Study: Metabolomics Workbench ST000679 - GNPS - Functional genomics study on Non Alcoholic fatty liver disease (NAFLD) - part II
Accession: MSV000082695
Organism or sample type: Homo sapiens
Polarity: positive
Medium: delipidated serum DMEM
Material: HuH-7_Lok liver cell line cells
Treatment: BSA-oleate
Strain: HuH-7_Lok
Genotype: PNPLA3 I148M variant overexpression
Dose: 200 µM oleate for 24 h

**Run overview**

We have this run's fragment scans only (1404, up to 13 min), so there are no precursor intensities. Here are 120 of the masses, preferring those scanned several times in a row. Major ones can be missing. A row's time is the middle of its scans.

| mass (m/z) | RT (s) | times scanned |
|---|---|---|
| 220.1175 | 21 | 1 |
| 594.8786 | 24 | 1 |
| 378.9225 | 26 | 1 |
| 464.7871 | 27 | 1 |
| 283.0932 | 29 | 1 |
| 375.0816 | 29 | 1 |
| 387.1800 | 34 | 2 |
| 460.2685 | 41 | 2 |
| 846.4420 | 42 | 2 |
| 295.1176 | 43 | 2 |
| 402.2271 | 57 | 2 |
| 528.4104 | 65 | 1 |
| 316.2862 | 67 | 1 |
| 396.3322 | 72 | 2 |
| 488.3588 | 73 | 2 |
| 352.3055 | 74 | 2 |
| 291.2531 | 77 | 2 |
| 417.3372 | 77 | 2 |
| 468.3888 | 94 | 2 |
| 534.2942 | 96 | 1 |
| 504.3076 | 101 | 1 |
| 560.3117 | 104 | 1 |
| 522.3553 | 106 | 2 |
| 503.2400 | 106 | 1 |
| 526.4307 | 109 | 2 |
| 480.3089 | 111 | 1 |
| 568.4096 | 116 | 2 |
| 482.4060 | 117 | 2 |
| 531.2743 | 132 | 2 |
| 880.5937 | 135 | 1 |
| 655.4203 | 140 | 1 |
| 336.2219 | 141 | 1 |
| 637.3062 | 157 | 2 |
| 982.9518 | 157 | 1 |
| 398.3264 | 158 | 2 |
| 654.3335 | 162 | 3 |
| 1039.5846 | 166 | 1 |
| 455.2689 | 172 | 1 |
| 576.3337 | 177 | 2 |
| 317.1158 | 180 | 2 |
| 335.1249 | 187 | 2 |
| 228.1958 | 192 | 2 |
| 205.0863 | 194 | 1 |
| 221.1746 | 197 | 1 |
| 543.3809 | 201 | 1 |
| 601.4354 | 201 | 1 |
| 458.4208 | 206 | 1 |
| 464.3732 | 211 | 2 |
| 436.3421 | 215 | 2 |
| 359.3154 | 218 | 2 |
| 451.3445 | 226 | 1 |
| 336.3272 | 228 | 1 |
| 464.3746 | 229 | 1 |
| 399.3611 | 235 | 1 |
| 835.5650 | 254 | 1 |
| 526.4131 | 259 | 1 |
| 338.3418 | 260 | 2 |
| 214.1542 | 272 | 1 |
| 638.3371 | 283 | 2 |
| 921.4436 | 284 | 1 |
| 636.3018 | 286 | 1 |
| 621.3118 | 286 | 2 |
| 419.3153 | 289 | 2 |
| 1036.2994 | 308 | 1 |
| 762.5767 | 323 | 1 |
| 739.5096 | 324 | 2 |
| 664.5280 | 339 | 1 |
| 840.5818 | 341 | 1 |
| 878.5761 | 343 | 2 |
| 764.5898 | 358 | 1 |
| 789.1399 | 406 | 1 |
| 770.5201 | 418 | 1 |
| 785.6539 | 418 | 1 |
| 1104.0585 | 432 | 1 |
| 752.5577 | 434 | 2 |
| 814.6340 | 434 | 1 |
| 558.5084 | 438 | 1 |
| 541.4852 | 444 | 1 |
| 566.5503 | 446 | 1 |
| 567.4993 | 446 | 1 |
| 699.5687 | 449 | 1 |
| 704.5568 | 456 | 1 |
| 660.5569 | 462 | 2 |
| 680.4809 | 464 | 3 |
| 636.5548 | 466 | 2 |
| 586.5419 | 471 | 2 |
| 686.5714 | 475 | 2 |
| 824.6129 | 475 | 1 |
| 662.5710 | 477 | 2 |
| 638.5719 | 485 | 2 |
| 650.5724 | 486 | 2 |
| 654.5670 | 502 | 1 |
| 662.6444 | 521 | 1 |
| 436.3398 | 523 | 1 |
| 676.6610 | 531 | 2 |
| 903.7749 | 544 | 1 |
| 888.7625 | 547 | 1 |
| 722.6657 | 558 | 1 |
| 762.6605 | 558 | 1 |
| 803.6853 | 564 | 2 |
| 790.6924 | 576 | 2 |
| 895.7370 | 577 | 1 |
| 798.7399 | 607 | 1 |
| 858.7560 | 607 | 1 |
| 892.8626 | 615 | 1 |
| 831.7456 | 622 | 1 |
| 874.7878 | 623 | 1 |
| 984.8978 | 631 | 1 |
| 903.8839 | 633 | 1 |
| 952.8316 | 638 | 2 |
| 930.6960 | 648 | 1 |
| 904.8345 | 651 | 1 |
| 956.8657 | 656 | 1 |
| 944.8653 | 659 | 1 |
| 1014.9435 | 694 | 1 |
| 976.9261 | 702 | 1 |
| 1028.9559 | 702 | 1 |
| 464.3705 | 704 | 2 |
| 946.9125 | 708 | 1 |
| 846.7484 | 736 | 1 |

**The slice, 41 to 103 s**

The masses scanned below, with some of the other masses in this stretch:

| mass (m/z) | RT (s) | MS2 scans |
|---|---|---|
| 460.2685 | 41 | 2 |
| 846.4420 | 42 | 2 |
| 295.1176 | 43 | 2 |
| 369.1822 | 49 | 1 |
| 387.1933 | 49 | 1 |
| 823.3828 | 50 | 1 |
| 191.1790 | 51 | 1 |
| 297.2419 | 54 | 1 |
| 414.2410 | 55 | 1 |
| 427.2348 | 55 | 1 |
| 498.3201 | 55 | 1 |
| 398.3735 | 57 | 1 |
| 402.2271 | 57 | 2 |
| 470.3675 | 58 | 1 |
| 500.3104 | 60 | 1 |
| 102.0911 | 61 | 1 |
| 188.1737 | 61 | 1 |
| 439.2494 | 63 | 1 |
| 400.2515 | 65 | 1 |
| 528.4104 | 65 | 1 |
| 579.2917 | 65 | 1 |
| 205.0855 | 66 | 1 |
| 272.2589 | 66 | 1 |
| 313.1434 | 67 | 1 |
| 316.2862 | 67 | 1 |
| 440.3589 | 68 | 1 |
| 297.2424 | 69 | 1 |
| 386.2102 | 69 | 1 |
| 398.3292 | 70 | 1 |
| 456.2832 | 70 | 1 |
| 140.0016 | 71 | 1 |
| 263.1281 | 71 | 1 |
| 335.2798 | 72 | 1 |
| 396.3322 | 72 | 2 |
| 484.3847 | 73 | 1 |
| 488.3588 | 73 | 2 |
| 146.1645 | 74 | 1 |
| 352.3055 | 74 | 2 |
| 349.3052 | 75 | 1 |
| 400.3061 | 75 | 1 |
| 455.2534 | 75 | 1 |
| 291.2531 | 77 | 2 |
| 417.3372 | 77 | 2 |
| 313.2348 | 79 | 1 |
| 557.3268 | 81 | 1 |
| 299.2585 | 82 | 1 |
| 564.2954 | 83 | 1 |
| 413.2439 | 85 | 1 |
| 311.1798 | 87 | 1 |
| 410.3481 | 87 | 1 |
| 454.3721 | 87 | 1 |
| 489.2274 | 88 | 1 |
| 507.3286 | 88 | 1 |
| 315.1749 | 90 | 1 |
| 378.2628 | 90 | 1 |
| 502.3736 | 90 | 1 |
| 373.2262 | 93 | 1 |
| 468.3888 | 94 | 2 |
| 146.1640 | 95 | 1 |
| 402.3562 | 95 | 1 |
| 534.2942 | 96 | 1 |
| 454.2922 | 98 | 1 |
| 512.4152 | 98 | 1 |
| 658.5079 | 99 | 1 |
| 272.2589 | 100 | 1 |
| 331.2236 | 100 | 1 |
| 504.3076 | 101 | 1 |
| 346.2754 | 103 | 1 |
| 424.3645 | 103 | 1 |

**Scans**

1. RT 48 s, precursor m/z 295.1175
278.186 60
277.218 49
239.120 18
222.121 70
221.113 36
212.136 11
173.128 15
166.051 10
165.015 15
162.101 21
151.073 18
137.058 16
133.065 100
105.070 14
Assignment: Mass differences fit C6H10O5 to 133.065. Small ions: 105.070 C8H9+.

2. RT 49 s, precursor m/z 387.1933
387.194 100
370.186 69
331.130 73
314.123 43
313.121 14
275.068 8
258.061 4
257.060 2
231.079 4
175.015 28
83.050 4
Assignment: Ion formula probably C21H27N2O5+. This scan alone may not settle the call.
Fragment ions: 331.130 = C17H19N2O5+ loss of C4H8; 370.186 = C21H26N2O4+•; 387.194 = C21H27N2O5+ (precursor)

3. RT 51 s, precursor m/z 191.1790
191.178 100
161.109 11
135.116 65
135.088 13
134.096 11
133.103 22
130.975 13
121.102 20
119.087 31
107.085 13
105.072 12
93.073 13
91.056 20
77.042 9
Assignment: Ion formula C14H23+; adduct and structure open. This scan alone may not settle the call.
Fragment ions: 107.085 = C8H11+ loss of C6H12; 119.087 = C9H11+ loss of C5H12; 121.102 = C9H13+ loss of C5H10; 135.116 = C10H15+ loss of C4H8; 191.178 = C14H23+ (precursor)

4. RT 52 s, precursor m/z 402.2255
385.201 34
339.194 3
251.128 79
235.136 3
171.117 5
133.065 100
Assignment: Ion formula probably C23H32NO5+.
Fragment ions: 133.065 = C9H9O+; 171.117 = C13H15+; 251.128 = C14H19O4+; 385.201 = C23H29O5+ loss of NH3

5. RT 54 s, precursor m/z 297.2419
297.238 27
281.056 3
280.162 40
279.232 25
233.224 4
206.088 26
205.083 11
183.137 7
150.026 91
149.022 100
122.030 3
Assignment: Ion formula probably C18H33O3+. This spectrum alone may not be enough to confirm it. Some main peaks are unassigned, so the spectrum may be mixed.

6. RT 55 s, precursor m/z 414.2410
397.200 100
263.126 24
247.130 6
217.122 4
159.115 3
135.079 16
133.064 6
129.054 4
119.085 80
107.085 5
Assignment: Ranked ion formulas (unconfirmed): C21H37NO5P+, score 0.18. Small ions: 119.085 C9H11+.

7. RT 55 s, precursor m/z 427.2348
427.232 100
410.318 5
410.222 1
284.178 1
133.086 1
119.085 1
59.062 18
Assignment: Small ions: 133.086 C6H13O3+, 119.085 C9H11+.

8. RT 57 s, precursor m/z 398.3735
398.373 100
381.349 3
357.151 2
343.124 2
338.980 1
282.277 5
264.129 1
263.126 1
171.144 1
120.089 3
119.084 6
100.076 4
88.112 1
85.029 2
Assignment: Small ions: 100.076 C5H10NO+, 88.112 C5H14N+, 85.029 C4H5O2+.

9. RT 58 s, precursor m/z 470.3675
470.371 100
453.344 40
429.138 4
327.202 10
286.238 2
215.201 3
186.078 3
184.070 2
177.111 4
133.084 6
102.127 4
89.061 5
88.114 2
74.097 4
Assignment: Ion formula probably C23H52NO8+. This scan alone may not settle the call.
Fragment ions: 89.061 = C4H9O2+; 215.201 = C13H27O2+; 327.202 = C14H31O8+; 453.344 = C23H49O8+ loss of NH3; 470.371 = C23H52NO8+ (precursor)
Ranked candidates for C23H48O8 [M+NH4]+: 20% CCCCCCCCCOCCOCCOCCOCCOCCOCCOCCO; 80% none of these

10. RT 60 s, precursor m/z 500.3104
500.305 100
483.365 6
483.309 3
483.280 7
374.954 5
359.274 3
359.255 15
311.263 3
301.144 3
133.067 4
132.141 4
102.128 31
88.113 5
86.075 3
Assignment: Small ions: 102.128 C6H16N+, 88.113 C5H14N+.

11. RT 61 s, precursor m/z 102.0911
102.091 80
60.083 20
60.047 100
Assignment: Ion formula probably C5H12NO+.

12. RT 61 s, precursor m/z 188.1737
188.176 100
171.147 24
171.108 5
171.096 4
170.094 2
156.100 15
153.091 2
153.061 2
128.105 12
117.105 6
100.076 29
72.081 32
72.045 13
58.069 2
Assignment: Mass differences fit NH3 to 171.147.

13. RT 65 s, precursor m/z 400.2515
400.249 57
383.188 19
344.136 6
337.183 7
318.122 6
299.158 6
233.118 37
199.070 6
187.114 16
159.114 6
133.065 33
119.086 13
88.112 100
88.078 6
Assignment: Small ions: 119.086 C9H11+, 88.112 C5H14N+.

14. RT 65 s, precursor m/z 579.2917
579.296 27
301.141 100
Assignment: Ion formula probably C32H44NaO8+. This scan alone may not settle the call.
Fragment ions: 301.141 = C16H22NaO4+; 579.296 = C32H44NaO8+ (precursor)

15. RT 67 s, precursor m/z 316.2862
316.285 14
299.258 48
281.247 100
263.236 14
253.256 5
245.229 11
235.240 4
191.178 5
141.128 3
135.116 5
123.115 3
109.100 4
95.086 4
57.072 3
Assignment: Ion formula probably C18H38NO3+.
Fragment ions: 135.116 = C10H15+; 263.236 = C18H31O+ loss of 2 H2O + NH3; 281.247 = C18H33O2+ loss of H2O + NH3; 299.258 = C18H35O3+ loss of NH3; 316.285 = C18H38NO3+ (precursor)

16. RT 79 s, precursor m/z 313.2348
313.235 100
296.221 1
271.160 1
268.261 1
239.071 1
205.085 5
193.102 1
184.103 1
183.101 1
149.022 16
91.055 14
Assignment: Ion formula probably C16H34NaO4+. Another ion of the same compound would help confirm this.

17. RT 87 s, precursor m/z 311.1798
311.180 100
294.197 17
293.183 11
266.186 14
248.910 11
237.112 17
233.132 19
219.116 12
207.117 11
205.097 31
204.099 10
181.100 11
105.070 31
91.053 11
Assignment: Mass differences fit C6H6 to 233.132. Small ions: 105.070 C8H9+.

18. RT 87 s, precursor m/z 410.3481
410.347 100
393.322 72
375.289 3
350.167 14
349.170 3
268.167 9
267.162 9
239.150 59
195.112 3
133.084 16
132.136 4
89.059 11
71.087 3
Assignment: Mass differences fit NH3 to 393.322. Small ions: 89.059 C4H9O2+.

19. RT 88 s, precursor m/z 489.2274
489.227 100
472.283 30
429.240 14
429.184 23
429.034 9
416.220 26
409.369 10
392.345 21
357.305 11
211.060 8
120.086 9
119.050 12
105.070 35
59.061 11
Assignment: Small ions: 105.070 C8H9+, 59.061 C2H7N2+.

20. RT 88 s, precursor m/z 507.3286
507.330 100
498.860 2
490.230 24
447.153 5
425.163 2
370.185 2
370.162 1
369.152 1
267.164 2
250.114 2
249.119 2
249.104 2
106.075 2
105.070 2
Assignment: Ion formula probably C27H48NaO7+. Another ion of the same compound would help confirm this.

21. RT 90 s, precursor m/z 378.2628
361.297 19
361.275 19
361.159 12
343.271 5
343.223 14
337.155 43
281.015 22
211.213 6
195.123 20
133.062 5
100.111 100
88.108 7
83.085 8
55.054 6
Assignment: Small ions: 100.111 C6H14N+, 83.085 C6H11+, 55.054 C4H7+.

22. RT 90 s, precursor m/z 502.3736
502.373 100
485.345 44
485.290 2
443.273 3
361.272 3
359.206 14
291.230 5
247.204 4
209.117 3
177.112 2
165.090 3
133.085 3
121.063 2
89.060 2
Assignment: Likely formula C27H48O7 ([M+NH4]+, ion C27H52NO7+).
Fragment ions: 165.090 = C10H13O2+; 209.117 = C12H17O3+; 247.204 = C17H27O+; 359.206 = C18H31O7+; 485.345 = C27H49O7+ loss of NH3; 502.373 = C27H52NO7+ (precursor)
Ranked candidates for C27H48O7 [M+NH4]+: 13% CCCCCCC(C)(C)c1ccc(OCCOCCOCCOCCOCCOCCO)cc1; 12% CCCCCCCCCc1ccc(OCCOCCOCCOCCOCCOCCO)cc1; 75% none of these

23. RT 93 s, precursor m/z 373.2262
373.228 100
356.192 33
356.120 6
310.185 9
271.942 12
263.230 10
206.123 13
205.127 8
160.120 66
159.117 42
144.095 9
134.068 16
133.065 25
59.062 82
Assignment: Ion formula probably C25H29N2O+. Another ion of the same compound would help confirm this.

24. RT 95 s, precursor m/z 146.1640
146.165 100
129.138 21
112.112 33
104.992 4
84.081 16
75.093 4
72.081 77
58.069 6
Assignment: Likely spermidine, NCCCCNCCCN or a close isomer (C7H19N3, [M+H]+). Class: Organonitrogen compounds.
Fragment ions: 72.081 = C4H10N+ loss of C3H10N2; 129.138 = C7H17N2+ loss of NH3; 146.165 = C7H20N3+ (precursor)
Ranked candidates for C7H19N3 [M+H]+: 48% spermidine, NCCCCNCCCN; 52% none of these

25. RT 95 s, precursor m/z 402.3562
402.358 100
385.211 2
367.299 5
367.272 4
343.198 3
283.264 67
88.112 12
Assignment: Ranked ion formulas (unconfirmed): C23H48NO4+, score 0.35. Small ions: 88.112 C5H14N+.

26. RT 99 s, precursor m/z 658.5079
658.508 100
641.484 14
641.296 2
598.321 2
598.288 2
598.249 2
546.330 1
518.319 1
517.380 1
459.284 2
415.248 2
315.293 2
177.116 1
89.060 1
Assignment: Ion formula probably C33H72NO11+. This spectrum alone may not be enough to confirm it.
Fragment ions: 89.060 = C4H9O2+; 315.293 = C22H37N+•; 641.484 = C33H69O11+ loss of NH3; 658.508 = C33H72NO11+ (precursor)

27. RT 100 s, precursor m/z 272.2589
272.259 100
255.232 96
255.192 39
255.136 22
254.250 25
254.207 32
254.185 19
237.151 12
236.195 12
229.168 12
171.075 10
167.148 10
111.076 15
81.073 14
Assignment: Ion formula C16H34NO2+; adduct and structure open.

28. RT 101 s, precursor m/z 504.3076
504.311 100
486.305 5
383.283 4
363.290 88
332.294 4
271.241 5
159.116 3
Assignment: lysophosphatidylethanolamine; LPE 20:3; C25H46NO7P; [M+H]+.
Fragment ions: 271.241 = C20H31+; 332.294 = C22H38NO+; 363.290 = C23H39O3+; 504.311 = C25H47NO7P+ (precursor)

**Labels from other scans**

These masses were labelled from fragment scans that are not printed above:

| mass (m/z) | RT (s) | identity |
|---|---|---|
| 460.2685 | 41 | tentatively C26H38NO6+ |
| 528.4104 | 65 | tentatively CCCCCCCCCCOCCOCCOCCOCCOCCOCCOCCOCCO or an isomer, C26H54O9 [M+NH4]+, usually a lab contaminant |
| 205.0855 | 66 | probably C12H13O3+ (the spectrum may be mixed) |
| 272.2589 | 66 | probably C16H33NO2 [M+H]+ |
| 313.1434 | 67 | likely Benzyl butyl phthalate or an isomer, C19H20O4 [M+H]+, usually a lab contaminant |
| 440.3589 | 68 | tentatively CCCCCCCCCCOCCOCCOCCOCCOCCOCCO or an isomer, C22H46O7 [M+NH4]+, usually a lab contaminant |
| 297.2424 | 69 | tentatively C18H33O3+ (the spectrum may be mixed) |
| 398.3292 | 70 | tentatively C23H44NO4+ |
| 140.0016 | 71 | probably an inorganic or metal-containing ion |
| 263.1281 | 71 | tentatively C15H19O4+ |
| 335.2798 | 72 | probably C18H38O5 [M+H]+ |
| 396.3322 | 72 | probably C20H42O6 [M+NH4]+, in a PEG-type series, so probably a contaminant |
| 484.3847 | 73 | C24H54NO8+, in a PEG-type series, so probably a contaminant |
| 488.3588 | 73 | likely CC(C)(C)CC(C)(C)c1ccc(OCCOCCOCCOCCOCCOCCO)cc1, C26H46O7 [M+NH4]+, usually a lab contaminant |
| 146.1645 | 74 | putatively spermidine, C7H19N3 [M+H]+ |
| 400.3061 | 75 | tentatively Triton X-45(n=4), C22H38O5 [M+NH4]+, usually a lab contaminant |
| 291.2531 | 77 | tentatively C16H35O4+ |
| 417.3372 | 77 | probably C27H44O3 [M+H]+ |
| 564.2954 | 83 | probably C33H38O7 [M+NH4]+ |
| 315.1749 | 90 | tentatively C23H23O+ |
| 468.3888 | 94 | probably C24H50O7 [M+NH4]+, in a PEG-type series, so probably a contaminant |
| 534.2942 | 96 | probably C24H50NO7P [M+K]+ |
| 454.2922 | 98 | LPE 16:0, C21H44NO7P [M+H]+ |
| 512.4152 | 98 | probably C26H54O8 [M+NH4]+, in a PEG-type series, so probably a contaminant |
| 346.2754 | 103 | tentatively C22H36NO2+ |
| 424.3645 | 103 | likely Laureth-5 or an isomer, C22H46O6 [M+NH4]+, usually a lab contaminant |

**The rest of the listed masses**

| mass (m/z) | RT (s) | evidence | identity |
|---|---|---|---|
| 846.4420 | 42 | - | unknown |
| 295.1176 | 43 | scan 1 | unknown |
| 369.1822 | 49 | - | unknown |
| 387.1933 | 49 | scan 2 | tentatively C21H27N2O5+ |
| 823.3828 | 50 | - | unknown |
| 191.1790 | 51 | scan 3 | probably C14H23+ |
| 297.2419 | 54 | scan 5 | tentatively C18H33O3+ (the spectrum may be mixed) |
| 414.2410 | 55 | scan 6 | unknown |
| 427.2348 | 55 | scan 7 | unknown |
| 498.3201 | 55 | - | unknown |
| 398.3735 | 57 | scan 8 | unknown |
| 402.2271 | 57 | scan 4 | tentatively C23H32NO5+ |
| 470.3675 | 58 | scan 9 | tentatively C23H52NO8+ |
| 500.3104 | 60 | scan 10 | unknown |
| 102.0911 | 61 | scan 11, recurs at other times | tentatively C5H12NO+ (perhaps background, or a peak's tail) |
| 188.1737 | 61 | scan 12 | unknown |
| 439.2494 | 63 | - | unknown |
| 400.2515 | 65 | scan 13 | unknown |
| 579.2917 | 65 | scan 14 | tentatively C32H44NaO8+ |
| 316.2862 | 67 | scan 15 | tentatively C18H38NO3+ |
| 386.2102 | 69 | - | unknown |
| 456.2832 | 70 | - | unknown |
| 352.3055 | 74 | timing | probably [M+NH4]+ of the molecule that gives 335.2798 (C18H38O5) |
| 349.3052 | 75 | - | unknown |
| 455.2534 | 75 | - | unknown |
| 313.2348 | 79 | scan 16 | tentatively C16H34NaO4+ |
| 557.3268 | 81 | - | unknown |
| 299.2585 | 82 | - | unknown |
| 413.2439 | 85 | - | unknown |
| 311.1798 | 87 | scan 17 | unknown |
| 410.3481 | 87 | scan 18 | unknown |
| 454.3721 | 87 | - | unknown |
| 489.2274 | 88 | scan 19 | unknown |
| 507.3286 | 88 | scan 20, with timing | probably [M+Na]+ of the molecule that gives 502.3736 (C27H48O7) |
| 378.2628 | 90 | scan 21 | unknown |
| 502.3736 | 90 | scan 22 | probably C27H48O7 [M+NH4]+ |
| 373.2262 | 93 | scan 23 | tentatively C25H29N2O+ |
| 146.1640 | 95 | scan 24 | likely spermidine or an isomer, C7H19N3 [M+H]+ |
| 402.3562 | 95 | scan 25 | unknown |
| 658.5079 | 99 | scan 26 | tentatively C33H72NO11+ |
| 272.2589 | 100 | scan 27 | probably C16H34NO2+ |
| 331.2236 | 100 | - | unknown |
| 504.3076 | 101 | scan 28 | LPE 20:3, C25H46NO7P [M+H]+ |

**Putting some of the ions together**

- At 72 s, 2 masses probably come from one molecule, C18H38O5: 335.2798 [M+H]+ and 352.3055 [M+NH4]+.
- At 90 s, 2 masses probably come from one molecule, C27H48O7: 502.3736 [M+NH4]+ and 507.3286 [M+Na]+.